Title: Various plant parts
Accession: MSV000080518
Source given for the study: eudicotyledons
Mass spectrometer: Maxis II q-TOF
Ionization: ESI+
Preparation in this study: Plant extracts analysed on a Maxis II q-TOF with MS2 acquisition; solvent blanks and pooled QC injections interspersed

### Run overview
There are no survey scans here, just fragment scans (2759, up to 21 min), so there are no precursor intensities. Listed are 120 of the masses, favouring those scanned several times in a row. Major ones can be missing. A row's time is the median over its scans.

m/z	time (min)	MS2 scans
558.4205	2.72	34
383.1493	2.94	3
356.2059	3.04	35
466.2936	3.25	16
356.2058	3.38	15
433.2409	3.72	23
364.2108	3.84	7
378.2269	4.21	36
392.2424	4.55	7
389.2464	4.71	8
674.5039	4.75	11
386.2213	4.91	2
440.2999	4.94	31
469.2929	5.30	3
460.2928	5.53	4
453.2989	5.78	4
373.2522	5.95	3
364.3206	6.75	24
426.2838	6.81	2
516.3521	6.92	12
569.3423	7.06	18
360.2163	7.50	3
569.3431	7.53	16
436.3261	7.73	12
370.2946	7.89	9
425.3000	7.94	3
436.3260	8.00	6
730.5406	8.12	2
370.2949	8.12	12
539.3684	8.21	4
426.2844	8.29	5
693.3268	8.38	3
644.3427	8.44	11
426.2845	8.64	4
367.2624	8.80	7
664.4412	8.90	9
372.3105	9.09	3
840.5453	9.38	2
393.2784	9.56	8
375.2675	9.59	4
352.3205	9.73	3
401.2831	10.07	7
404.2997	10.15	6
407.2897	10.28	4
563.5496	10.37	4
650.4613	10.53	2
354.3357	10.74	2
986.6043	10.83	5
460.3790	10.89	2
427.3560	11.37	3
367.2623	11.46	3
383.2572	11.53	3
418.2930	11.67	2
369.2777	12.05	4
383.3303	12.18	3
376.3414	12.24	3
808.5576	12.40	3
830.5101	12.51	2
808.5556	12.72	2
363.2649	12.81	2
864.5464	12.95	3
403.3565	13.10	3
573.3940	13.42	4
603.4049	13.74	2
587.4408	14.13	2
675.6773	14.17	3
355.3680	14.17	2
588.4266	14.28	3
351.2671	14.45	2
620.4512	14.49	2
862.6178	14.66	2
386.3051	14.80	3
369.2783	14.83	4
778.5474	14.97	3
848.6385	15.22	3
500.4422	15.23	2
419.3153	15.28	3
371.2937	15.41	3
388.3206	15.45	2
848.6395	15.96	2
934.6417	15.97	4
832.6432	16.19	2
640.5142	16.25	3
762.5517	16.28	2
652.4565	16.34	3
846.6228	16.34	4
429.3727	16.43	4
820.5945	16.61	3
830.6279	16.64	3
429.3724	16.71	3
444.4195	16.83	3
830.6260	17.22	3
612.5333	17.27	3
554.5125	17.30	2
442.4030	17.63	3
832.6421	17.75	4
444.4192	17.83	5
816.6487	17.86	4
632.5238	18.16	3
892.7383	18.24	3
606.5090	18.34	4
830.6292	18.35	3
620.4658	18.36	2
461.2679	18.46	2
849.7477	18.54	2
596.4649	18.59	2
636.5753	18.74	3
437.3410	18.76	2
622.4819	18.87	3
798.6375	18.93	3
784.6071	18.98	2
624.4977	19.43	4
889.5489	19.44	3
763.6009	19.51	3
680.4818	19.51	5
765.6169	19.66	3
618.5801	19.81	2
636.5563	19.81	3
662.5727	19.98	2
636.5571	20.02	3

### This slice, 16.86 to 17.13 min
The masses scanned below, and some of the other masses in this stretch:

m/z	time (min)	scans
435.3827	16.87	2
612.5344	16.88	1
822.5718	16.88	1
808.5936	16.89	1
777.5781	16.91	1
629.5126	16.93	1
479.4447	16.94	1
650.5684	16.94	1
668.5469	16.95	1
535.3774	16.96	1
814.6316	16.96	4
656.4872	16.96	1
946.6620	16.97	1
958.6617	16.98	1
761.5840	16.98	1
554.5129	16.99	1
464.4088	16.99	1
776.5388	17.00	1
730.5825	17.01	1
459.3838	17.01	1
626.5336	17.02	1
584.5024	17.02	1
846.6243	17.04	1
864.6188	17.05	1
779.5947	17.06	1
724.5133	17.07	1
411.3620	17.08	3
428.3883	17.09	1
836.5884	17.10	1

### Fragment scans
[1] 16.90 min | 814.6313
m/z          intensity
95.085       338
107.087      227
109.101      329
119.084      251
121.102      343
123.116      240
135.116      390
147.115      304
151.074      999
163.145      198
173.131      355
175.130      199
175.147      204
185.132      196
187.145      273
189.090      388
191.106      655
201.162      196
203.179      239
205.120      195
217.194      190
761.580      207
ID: Low-mass fragments fit 109.101 C8H13+, 95.085 C7H11+.

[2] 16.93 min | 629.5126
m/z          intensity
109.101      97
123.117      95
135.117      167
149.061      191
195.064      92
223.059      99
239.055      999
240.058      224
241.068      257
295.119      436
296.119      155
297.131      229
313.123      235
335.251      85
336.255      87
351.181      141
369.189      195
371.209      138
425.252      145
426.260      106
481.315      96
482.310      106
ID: Low-mass fragments fit 109.101 C8H13+.

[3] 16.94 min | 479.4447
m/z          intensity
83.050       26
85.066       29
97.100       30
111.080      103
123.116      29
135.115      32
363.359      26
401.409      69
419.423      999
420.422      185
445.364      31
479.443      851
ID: Precursor loses C2H4O2 to 419.423. Assigned ions: 419.423 C29H55O+, 111.080 C7H11O+. Best ion formula, uncertain: C31H59O3+. (p = 0.81).
Chance of each structure for C31H58O3 [M+H]+:
CC(=O)OC1C(C)C(C)C2OC(C)(CCCC(C)CCCC(C)CCCC(C)C)CCC2C1C (0.14)
not listed (0.86)

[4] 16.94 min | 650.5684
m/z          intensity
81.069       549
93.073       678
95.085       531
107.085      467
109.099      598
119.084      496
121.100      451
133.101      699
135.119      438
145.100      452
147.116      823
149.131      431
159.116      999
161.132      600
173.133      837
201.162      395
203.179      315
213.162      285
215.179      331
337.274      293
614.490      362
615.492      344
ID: Low-mass fragments fit 159.116 C12H15+, 119.084 C9H11+, 107.085 C8H11+, 95.085 C7H11+, 81.069 C6H9+. Ranked ion formulas (unconfirmed): C40H76NO5+ 0.40.

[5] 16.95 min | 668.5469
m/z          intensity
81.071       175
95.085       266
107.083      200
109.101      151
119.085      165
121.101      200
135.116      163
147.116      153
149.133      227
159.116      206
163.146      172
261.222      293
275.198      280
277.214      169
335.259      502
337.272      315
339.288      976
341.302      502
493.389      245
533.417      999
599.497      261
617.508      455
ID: Composition C39H74NO7+; not identified further. This scan alone may not settle the call.

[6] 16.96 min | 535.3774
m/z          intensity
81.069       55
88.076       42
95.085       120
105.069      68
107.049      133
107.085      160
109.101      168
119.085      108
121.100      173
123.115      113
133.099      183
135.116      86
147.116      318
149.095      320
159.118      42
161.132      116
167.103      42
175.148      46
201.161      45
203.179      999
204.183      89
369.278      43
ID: Best ion formula, uncertain: C35H51O4+. (p = 0.62)

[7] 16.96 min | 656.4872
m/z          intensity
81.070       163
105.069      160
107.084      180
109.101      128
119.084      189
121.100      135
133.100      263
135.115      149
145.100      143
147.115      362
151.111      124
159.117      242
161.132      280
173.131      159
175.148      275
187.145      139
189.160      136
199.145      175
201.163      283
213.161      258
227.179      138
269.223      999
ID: Best ion formula, uncertain: C40H66NO6+. This scan alone may not settle the call. (p = 0.74)

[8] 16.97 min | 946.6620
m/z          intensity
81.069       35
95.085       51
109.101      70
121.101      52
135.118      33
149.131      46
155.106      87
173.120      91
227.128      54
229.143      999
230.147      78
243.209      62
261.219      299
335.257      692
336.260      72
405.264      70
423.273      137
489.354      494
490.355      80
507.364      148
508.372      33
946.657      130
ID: Low-mass fragments fit 109.101 C8H13+, 95.085 C7H11+.

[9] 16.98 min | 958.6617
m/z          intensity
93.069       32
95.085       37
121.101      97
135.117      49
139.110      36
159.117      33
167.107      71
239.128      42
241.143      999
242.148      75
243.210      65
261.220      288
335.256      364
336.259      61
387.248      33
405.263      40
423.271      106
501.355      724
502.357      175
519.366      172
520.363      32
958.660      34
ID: Low-mass fragments fit 167.107 C10H15O2+.

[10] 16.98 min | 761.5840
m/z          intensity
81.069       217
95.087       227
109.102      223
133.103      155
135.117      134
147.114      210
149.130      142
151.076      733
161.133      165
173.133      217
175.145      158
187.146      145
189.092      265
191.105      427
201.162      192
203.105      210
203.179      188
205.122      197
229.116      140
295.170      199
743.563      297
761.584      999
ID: Low-mass fragments fit 151.076 C9H11O2+, 81.069 C6H9+.

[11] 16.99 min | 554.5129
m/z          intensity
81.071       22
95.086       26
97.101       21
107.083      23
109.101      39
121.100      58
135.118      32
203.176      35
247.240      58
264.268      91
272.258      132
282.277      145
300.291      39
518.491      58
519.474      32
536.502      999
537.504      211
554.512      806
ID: Assigned product ions: 536.502 C34H66NO3+, 282.277 C18H36NO+, 272.258 C16H34NO2+. Ion C34H68NO4+, likely [M+H]+ of C34H67NO4; structure open. (p = 0.95) Class: Sphingolipids.

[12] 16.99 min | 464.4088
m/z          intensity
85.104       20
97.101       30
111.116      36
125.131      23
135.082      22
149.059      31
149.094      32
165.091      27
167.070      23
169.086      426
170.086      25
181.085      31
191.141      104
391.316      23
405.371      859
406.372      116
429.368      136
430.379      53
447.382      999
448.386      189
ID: Composition C29H54NO3+; not identified further. (p = 0.99)

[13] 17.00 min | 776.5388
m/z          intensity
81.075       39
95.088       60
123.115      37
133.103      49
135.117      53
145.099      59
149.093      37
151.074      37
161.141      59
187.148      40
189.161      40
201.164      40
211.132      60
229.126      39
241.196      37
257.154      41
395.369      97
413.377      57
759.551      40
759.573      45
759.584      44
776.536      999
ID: Not annotated.

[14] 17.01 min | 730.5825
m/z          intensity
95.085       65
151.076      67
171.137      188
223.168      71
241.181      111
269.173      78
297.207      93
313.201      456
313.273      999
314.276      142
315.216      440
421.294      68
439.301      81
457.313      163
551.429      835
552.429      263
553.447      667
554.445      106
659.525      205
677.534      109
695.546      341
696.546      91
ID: Fragments: 553.447 C33H61O6+, 313.273 C19H37O3+, 313.201 C17H29O5+. Ion C41H80NO9+, likely [M+NH4]+ of C41H76O9; structure open. (p = 0.94)

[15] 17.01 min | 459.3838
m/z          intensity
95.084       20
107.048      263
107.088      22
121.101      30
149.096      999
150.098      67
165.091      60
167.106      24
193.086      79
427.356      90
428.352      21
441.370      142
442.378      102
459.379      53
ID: Low-mass fragments fit 165.091 C10H13O2+, 149.096 C10H13O+. Ranked ion formulas (unconfirmed): C30H51O3+ 0.89.

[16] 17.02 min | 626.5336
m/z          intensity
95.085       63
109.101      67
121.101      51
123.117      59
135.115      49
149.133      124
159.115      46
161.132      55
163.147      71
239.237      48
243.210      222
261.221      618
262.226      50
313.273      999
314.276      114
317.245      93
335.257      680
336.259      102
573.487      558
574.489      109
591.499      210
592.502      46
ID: Best ion formula, uncertain: C37H72NO6+.

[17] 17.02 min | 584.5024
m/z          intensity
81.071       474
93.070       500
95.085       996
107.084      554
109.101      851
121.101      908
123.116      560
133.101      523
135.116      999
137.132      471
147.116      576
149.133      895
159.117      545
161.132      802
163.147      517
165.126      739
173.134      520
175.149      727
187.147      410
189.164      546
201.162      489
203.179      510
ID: Low-mass fragments fit 163.147 C12H19+, 137.132 C10H17+, 109.101 C8H13+, 95.085 C7H11+.

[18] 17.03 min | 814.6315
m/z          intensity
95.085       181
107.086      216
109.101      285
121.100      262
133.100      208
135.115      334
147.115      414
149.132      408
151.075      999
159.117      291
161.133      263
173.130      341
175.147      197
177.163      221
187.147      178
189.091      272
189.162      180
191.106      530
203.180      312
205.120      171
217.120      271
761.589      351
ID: Low-mass fragments fit 159.117 C12H15+, 109.101 C8H13+, 95.085 C7H11+.

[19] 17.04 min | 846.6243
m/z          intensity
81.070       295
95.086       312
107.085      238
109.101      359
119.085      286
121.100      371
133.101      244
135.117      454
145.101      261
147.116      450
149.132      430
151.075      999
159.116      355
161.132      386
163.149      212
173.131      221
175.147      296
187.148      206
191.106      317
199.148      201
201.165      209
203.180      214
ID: Low-mass fragments fit 159.116 C12H15+, 119.085 C9H11+, 109.101 C8H13+, 95.086 C7H11+, 81.070 C6H9+.

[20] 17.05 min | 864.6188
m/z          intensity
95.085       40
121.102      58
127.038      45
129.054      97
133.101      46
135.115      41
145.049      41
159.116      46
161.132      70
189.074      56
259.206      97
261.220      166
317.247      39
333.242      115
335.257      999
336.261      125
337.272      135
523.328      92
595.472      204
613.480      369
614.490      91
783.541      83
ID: Low-mass fragments fit 129.054 C6H9O3+.

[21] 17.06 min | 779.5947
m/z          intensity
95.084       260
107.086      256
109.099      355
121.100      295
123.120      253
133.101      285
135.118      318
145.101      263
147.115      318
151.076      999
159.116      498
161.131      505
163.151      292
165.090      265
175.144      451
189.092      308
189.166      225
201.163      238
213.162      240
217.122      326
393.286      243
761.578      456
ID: Low-mass fragments fit 159.116 C12H15+, 145.101 C11H13+, 107.086 C8H11+.

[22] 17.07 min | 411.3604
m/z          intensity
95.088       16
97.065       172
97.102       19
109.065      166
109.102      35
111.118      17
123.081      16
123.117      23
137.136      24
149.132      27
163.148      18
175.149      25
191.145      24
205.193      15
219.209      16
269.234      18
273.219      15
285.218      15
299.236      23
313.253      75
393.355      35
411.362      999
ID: Ion C29H47O+, likely [M+H]+ of C29H46O; structure open. (p = 0.94). Class: Steroids and steroid derivatives.
Chance of each structure for C29H46O [M+H]+:
Stigmasta-4,22-dien-3-one, CCC(C=CC(C)C1CCC2C3CCC4=CC(=O)CCC4(C)C3CCC12C)C(C)C (0.21)
C=C(CCC(C)C1CCC2C3CCC4=CC(=O)CCC4(C)C3CCC12C)C(C)CC (0.03)
not listed (0.76)

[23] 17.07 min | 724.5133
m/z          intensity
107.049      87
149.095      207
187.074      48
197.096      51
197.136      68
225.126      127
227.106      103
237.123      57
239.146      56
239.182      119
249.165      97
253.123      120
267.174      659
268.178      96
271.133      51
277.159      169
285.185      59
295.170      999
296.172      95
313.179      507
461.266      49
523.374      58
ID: Low-mass fragments fit 149.095 C10H13O+, 107.049 C7H7O+.

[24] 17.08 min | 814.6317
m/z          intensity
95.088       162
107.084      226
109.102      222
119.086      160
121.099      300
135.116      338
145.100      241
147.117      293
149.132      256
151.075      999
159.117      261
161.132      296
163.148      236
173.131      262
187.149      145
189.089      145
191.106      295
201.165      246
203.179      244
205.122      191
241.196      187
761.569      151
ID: Low-mass fragments fit 163.148 C12H19+, 159.117 C12H15+, 145.100 C11H13+, 109.102 C8H13+.

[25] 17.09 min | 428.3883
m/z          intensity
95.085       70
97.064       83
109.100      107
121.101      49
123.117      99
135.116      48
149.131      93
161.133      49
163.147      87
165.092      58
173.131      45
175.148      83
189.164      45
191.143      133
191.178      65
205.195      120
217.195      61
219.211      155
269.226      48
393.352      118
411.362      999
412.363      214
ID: Assigned ions: 411.362 C29H47O+, 219.211 C16H27+, 191.143 C13H19O+. Ion C29H50NO+, likely [M+NH4]+ of C29H46O; structure open. (p = 0.95).
Chance of each structure:
CC1CCC2(C)CCC3(C)C(=CCC4C5(C)CCC(O)C(C)(N)C5CCC43C)C2C1C as [M+H]+ (0.10)
CC1CCC2(C)CCC3(C)C(=CCC4C5(C)CCC(=O)C(C)C5CCC43C)C2C1C as [M+NH4]+ (0.06)
not listed (0.84)

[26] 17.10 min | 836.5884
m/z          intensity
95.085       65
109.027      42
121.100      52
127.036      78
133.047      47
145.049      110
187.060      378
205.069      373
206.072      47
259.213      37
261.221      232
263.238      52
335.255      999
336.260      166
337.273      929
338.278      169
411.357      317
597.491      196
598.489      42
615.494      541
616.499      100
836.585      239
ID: Low-mass fragments fit 95.085 C7H11+.

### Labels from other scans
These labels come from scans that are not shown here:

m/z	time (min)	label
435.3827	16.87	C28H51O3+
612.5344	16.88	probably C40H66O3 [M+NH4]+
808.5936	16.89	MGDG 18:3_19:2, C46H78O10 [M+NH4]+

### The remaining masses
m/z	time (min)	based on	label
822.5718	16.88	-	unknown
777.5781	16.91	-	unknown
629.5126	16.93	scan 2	unknown
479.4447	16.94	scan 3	tentatively C31H59O3+
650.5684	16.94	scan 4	unknown
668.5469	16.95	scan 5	probably C39H74NO7+
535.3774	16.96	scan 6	tentatively C35H51O4+
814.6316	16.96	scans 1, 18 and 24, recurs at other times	unknown (perhaps background, or a peak's tail)
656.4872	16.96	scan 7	tentatively C40H66NO6+
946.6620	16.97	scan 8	unknown
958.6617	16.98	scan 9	unknown
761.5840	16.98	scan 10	unknown
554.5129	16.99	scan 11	probably C34H67NO4 [M+H]+
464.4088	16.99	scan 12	C29H54NO3+
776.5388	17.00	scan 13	unknown
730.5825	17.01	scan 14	probably C41H76O9 [M+NH4]+
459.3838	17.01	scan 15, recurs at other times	unknown (perhaps background, or a peak's tail)
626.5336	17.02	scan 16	tentatively C37H72NO6+
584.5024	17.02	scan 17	unknown
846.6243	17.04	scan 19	unknown
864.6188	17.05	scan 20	unknown
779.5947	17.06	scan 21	unknown
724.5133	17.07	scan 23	unknown
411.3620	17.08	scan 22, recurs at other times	probably C29H46O [M+H]+ (perhaps background, or a peak's tail)
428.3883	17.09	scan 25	probably C29H46O [M+NH4]+
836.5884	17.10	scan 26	unknown